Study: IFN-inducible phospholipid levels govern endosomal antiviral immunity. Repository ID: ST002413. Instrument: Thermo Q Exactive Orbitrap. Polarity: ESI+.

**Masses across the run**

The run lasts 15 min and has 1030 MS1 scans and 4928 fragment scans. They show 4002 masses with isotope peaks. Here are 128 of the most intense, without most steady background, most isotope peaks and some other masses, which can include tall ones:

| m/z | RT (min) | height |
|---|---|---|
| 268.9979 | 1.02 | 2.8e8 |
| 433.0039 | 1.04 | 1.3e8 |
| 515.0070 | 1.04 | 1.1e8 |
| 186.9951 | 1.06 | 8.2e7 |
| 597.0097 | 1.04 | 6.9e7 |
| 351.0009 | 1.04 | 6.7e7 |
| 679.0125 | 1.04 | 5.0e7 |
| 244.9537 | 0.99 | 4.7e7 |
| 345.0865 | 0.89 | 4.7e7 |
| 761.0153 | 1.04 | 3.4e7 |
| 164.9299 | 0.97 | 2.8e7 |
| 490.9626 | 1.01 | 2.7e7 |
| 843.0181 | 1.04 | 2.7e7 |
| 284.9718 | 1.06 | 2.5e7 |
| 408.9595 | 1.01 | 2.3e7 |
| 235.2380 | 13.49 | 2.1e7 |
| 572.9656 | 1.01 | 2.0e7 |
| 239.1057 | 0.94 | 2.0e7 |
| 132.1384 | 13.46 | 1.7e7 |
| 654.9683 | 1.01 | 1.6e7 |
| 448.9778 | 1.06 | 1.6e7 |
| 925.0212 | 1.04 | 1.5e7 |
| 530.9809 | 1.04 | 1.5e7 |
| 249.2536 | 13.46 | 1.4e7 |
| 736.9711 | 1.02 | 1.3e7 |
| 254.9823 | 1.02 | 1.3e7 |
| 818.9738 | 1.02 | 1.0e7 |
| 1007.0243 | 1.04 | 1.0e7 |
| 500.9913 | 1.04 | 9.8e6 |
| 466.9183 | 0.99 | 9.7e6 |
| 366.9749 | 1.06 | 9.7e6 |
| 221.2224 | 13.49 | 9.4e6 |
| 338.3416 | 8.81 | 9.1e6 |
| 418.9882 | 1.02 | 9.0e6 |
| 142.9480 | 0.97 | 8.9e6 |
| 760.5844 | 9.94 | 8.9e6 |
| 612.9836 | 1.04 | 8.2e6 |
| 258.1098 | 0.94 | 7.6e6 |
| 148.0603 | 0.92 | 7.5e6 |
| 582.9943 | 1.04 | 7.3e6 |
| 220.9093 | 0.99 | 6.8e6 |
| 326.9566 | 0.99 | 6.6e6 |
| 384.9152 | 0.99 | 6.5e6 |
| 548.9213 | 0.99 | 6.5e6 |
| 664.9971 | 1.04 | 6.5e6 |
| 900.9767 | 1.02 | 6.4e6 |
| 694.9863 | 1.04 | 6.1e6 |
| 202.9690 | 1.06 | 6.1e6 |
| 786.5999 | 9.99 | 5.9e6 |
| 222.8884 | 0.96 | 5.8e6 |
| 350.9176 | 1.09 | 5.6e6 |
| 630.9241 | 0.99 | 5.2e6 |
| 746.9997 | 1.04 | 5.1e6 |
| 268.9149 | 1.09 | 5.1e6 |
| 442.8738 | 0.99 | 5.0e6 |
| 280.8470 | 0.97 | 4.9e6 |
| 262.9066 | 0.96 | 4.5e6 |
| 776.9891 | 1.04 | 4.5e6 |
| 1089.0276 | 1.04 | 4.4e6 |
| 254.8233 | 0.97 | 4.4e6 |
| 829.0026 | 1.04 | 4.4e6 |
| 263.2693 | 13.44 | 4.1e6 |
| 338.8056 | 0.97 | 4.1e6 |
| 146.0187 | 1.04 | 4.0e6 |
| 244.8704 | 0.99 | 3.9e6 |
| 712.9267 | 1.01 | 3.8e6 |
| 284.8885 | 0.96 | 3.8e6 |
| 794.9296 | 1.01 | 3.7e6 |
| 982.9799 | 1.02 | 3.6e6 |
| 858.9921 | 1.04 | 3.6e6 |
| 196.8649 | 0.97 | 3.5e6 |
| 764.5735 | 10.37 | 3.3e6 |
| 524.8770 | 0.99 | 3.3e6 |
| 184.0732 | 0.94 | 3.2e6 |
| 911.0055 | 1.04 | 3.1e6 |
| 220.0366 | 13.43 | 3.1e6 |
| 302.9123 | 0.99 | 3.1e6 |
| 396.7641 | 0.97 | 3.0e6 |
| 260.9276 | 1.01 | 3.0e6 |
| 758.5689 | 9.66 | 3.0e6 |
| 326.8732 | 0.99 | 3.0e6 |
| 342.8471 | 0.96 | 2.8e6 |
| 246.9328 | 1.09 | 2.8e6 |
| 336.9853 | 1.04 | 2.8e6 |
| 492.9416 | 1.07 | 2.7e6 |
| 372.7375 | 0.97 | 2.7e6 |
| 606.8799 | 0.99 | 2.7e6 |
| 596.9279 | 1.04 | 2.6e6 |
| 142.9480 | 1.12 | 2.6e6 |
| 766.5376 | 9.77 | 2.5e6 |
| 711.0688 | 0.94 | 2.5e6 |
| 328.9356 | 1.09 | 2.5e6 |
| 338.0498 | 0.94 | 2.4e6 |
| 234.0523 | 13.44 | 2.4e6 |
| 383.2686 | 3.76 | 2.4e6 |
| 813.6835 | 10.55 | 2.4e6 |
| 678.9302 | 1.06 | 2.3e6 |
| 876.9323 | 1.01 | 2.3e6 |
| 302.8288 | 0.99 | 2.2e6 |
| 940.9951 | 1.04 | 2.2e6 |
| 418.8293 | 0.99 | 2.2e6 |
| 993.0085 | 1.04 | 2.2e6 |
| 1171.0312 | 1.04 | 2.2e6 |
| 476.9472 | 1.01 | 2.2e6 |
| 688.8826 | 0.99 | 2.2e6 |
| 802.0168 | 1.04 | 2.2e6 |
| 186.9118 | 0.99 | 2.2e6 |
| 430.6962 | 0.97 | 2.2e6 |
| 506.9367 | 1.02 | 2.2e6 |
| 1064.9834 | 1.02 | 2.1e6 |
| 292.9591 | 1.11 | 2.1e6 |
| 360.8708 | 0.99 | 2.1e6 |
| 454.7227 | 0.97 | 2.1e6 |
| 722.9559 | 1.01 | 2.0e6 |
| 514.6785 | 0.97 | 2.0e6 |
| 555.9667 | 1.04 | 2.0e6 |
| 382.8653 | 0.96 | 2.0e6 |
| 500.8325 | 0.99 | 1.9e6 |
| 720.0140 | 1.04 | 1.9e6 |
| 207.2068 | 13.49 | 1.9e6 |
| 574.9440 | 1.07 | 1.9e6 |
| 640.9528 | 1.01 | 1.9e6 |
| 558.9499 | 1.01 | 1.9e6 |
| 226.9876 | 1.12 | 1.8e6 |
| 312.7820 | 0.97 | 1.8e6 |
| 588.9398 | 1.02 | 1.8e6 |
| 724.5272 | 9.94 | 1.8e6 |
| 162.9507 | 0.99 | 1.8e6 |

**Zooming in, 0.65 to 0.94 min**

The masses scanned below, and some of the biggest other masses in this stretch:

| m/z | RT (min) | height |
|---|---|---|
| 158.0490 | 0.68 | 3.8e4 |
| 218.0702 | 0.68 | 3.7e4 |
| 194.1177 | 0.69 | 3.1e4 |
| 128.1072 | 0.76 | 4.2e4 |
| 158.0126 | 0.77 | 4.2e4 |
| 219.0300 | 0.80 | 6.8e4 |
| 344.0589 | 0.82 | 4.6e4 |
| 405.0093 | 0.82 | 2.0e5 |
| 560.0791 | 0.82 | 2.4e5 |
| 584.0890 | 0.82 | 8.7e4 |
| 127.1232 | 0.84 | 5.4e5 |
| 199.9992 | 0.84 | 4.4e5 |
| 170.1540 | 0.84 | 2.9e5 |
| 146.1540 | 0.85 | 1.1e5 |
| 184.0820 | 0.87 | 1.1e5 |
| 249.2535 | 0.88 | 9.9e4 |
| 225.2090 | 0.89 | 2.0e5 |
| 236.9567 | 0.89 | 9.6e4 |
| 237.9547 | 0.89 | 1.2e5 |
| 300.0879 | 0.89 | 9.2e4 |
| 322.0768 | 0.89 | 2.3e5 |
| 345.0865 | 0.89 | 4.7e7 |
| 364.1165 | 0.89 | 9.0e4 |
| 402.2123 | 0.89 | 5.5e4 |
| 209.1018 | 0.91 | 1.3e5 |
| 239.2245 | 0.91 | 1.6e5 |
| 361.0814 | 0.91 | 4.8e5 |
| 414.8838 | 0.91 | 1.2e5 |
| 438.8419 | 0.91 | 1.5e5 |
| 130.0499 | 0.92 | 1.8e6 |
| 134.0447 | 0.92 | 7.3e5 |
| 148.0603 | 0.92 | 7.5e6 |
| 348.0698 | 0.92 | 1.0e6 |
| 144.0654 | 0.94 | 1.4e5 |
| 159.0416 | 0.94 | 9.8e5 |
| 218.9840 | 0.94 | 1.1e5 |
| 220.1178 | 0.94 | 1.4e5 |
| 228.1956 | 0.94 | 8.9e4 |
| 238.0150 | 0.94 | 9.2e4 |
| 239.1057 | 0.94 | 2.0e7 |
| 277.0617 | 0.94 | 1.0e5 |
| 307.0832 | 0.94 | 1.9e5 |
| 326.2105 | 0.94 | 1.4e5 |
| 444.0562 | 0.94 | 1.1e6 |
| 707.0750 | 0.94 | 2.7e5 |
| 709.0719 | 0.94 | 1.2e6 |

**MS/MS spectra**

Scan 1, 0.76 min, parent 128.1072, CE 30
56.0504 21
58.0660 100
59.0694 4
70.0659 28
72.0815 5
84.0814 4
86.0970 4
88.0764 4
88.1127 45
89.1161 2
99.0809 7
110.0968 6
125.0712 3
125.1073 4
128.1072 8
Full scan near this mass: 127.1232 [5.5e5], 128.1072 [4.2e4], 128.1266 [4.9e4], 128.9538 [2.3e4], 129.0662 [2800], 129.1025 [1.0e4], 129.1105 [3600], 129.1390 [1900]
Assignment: Ion C7H14NO+, likely [M+H]+ of C7H13NO; structure open. The spectrum may be mixed.
Peaks: 56.0504 C3H6N+ (C4H8O lost); 58.0660 C3H8N+ (C4H6O lost); 70.0659 C4H8N+ (C3H6O lost); 72.0815 C4H10N+ (C3H4O lost); 86.0970 C5H12N+ (C2H2O lost); 88.0764 C4H10NO+ (C3H4 lost); 99.0809 C6H11O+ (CH3N lost); 110.0968 C7H12N+ (H2O lost); 128.1072 precursor

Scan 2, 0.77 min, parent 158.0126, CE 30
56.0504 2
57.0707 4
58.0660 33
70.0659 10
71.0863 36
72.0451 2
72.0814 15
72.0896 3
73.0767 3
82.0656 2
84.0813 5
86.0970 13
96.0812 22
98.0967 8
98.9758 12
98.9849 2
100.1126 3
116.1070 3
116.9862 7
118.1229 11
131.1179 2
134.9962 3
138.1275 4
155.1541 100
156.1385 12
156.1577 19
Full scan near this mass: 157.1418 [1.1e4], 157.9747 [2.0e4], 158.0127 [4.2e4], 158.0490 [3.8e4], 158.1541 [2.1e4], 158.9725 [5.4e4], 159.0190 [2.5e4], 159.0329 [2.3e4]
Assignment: Unassigned. The spectrum may be mixed.

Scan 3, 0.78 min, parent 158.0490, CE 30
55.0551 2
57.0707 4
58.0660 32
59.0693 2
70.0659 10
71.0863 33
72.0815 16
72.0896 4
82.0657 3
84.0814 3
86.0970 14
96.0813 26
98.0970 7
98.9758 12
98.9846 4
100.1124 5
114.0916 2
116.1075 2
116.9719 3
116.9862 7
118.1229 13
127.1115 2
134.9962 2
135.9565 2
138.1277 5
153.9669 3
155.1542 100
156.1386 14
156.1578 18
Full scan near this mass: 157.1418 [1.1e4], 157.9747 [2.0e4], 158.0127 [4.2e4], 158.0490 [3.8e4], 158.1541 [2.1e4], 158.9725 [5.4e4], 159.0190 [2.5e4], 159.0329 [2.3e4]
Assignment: Low-mass fragments fit 70.0659 C4H8N+. The spectrum may be mixed.

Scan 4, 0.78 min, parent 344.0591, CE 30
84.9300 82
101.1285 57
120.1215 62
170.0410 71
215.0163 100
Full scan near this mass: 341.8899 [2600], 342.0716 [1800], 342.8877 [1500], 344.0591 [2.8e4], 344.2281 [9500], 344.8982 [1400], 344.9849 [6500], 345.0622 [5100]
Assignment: Ion formula C11H15NNaO10+; adduct and structure open. This ion alone may not settle the call. Much of the strong signal is not assigned to this ion.

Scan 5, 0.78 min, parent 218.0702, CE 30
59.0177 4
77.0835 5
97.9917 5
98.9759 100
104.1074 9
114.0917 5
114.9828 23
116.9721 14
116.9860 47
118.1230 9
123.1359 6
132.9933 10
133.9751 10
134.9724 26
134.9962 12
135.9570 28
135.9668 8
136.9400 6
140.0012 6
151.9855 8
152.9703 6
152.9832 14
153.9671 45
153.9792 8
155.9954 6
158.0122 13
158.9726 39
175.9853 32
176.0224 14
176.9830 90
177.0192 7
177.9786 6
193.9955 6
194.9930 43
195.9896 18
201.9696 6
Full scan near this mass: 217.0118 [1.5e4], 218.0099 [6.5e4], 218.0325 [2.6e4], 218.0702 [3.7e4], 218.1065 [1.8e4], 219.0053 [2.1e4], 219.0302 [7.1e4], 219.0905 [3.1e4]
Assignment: Low-mass fragments fit 114.0917 C6H12NO+. The spectrum may be mixed.

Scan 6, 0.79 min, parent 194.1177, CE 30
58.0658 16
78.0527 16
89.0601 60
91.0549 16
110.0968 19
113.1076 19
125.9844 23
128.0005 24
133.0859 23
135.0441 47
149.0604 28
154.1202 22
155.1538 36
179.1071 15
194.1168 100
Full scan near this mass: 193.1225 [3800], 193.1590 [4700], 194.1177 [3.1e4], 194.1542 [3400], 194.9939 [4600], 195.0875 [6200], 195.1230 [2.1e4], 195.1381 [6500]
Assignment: Precursor loses C2H7N to 149.0604, C3H9N to 135.0441. Low-mass fragments fit 113.1076 C6H13N2+, 110.0968 C7H12N+, 91.0549 C7H7+, 89.0601 C4H9O2+, 58.0658 C3H8N+.

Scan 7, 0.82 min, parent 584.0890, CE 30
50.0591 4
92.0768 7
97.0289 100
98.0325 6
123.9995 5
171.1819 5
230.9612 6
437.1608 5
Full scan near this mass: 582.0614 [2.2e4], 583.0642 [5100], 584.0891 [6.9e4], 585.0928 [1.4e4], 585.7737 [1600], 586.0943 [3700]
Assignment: Best ion formula, uncertain: C15H28N3O17P2+.
Peaks: 97.0289 C5H5O2+; 230.9612 C7H5O5P2+

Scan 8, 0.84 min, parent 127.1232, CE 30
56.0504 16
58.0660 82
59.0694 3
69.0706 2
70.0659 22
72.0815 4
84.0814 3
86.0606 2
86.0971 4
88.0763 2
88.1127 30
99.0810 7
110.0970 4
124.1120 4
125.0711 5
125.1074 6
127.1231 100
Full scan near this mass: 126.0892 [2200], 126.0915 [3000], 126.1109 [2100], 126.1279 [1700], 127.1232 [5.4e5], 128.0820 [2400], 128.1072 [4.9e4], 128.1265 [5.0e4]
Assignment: Ion C7H15N2+, likely [M+H]+ of C7H14N2; structure open.
Peaks: 56.0504 C3H6N+ (C4H9N lost); 58.0660 C3H8N+ (C4H7N lost); 70.0659 C4H8N+ (C3H7N lost); 72.0815 C4H10N+ (C3H5N lost); 84.0814 C5H10N+ (C2H5N lost); 86.0971 C5H12N+ (C2H3N lost); 88.1127 C5H14N+ (C2HN lost); 110.0970 C7H12N+ (NH3 lost); 127.1231 precursor

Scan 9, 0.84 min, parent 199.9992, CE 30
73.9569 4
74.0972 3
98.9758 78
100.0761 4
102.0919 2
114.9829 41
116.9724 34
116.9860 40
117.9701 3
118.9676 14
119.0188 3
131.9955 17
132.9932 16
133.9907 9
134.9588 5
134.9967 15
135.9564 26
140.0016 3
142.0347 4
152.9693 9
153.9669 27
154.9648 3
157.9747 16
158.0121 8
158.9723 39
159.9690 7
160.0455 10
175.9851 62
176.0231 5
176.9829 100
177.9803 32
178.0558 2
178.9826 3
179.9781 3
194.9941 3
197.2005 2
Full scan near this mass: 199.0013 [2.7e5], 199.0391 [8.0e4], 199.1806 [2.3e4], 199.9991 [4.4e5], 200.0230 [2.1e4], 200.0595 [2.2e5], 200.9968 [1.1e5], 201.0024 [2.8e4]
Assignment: Reads as inorganic or metal-containing ion.

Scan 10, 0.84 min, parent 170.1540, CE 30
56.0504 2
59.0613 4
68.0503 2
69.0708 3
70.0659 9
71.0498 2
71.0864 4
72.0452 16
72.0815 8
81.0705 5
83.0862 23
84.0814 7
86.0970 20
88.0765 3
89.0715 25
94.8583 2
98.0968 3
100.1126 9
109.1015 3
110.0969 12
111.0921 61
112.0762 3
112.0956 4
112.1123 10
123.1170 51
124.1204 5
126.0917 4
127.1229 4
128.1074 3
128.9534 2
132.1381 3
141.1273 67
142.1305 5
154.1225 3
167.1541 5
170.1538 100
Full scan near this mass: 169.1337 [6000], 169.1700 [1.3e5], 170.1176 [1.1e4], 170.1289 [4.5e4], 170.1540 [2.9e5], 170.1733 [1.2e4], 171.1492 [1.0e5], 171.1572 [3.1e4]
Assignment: Ion C10H20NO+, likely [M+H]+ of C10H19NO; structure open.
Peaks: 69.0708 C5H9+; 70.0659 C4H8N+; 71.0864 C5H11+ (C5H9NO lost); 72.0452 C3H6NO+ (C7H14 lost); 72.0815 C4H10N+ (C6H10O lost); 81.0705 C6H9+ (C4H11NO lost); 83.0862 C6H11+ (C4H9NO lost); 84.0814 C5H10N+ (C5H10O lost); 86.0970 C5H12N+ (C5H8O lost); 88.0765 C4H10NO+ (C6H10 lost); 98.0968 C6H12N+ (C4H8O lost); 100.1126 C6H14N+ (C4H6O lost); 110.0969 C7H12N+ (C3H8O lost); 112.0762 C6H10NO+ (C4H10 lost); 112.1123 C7H14N+ (C3H6O lost); 123.1170 C9H15+ (CH5NO lost); 126.0917 C7H12NO+ (C3H8 lost); 128.1074 C7H14NO+ (C3H6 lost); 132.1381 C7H18NO+ (C3H2 lost); 141.1273 C9H17O+ (CH3N lost); 154.1225 C9H16NO+ (CH4 lost); 170.1538 precursor

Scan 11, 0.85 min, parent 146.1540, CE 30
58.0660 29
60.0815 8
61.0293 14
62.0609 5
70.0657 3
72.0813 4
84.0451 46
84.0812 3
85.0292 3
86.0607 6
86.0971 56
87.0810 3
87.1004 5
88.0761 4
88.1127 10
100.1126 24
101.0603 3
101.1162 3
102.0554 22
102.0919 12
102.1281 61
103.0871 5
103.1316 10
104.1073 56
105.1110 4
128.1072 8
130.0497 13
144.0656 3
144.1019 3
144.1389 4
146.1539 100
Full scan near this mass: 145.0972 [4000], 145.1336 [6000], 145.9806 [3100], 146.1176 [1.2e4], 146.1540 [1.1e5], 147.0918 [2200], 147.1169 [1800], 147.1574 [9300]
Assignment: Ion C8H20NO+, likely [M+H]+ of C8H19NO; structure open.
Peaks: 58.0660 C3H8N+ (C5H12O lost); 60.0815 C3H10N+ (C5H10O lost); 62.0609 C2H8NO+ (C6H12 lost); 70.0657 C4H8N+; 72.0813 C4H10N+ (C4H10O lost); 84.0812 C5H10N+; 86.0971 C5H12N+ (C3H8O lost); 87.0810 C5H11O+ (C3H9N lost); 88.0761 C4H10NO+ (C4H10 lost); 88.1127 C5H14N+ (C3H6O lost); 100.1126 C6H14N+ (C2H6O lost); 102.0919 C5H12NO+ (C3H8 lost); 102.1281 C6H16N+ (C2H4O lost); 104.1073 C5H14NO+ (C3H6 lost); 146.1539 precursor

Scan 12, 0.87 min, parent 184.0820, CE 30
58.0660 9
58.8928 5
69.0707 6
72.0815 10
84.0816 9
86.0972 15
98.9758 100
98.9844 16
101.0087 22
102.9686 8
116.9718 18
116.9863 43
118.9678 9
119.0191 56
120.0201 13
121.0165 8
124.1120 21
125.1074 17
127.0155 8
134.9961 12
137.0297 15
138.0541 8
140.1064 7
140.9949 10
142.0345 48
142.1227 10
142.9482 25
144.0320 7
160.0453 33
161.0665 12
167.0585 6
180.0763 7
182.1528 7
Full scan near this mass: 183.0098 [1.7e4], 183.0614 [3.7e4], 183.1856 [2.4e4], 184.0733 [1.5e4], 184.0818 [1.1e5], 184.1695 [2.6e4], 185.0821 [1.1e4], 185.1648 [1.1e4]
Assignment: Precursor loses C3H6 to 142.0345.

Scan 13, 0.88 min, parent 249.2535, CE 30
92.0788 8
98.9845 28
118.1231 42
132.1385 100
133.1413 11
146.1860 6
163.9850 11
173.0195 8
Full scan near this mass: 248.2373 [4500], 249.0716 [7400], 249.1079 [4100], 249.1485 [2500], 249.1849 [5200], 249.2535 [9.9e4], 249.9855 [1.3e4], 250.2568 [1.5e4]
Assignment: Low-mass fragments fit 132.1385 C7H18NO+, 118.1231 C6H16NO+.

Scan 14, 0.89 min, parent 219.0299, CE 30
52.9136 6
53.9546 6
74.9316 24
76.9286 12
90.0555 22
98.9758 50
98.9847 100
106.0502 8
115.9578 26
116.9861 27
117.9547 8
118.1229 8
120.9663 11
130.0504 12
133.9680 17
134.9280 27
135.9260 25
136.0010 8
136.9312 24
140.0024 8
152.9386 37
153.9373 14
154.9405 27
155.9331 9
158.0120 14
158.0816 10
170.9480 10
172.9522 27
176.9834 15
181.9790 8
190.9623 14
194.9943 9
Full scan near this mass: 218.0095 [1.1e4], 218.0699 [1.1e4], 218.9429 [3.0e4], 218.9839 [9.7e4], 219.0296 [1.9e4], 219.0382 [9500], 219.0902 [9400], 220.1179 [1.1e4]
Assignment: Reads as inorganic or metal-containing ion. The spectrum may be mixed.

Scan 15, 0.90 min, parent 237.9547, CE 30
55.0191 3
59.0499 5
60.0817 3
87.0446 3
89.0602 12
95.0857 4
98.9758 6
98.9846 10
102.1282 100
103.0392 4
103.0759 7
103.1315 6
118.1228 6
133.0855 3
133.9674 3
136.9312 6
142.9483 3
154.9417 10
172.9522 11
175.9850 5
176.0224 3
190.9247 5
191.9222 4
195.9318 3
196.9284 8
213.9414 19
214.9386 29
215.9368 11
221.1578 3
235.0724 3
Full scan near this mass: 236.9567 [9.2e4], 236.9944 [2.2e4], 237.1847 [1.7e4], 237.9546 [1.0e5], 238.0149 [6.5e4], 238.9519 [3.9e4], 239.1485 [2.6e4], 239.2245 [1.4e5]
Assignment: Reads as inorganic or metal-containing ion. The spectrum may be mixed.

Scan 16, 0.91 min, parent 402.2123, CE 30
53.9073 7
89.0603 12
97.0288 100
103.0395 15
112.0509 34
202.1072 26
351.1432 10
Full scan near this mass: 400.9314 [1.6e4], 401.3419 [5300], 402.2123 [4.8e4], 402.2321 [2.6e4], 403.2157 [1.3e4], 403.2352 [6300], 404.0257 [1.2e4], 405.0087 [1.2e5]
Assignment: Low-mass fragments fit 112.0509 C4H6N3O+, 103.0395 C4H7O3+, 97.0288 C5H5O2+, 89.0603 C4H9O2+.

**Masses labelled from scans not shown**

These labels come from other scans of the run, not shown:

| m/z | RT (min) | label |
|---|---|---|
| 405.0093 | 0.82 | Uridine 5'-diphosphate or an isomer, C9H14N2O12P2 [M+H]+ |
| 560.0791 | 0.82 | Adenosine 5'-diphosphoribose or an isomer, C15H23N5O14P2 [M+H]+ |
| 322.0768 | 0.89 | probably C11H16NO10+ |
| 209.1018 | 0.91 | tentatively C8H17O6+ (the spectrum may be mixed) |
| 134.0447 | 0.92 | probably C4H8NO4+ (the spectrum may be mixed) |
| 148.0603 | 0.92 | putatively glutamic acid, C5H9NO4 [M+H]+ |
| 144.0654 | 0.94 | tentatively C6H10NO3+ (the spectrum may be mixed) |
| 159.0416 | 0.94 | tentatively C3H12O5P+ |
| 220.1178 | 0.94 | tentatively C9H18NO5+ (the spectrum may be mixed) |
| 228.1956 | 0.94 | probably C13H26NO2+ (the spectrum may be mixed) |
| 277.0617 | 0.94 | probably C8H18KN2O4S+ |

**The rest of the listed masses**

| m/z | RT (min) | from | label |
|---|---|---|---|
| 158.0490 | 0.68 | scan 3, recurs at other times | unknown (perhaps background, or a peak's tail) |
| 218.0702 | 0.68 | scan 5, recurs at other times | unknown (perhaps background, or a peak's tail) |
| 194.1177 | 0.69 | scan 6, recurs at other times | unknown (perhaps background, or a peak's tail) |
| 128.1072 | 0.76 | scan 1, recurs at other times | probably C7H13NO [M+H]+ (the spectrum may be mixed) (perhaps background, or a peak's tail) |
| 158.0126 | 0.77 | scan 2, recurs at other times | unknown (perhaps background, or a peak's tail) |
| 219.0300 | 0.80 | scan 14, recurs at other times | probably an inorganic or metal-containing ion (perhaps background, or a peak's tail) |
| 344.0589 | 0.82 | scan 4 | probably C11H15NNaO10+ (the spectrum may be mixed) |
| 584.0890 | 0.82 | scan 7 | tentatively C15H28N3O17P2+ |
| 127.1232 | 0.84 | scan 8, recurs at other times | probably C7H14N2 [M+H]+ (perhaps background, or a peak's tail) |
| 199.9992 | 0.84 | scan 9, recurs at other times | probably an inorganic or metal-containing ion (perhaps background, or a peak's tail) |
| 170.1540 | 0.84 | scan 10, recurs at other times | probably C10H19NO [M+H]+ (perhaps background, or a peak's tail) |
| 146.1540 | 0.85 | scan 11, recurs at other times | probably C8H19NO [M+H]+ (perhaps background, or a peak's tail) |
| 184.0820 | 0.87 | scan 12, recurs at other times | unknown (perhaps background, or a peak's tail) |
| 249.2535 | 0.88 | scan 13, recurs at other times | unknown (perhaps background, or a peak's tail) |
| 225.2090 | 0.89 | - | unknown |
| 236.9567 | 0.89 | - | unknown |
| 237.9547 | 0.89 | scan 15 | probably an inorganic or metal-containing ion |
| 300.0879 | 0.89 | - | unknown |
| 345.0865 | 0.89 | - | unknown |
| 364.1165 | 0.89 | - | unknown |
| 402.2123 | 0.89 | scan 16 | unknown |
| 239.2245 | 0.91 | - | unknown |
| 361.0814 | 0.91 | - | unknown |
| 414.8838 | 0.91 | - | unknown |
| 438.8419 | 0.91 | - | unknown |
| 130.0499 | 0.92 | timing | probably [M+H-H2O]+ of the molecule that gives 148.0603 (putatively glutamic acid) |
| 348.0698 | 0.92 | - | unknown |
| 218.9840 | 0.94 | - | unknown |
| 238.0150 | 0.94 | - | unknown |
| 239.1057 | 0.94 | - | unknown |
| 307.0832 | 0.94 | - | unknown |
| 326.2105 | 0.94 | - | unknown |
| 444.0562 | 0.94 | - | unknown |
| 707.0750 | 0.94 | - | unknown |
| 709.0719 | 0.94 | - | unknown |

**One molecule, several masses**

- At 0.92 min, 2 masses probably come from one molecule, putatively glutamic acid (C5H9NO4): 148.0603 [M+H]+ and 130.0499 [M+H-H2O]+.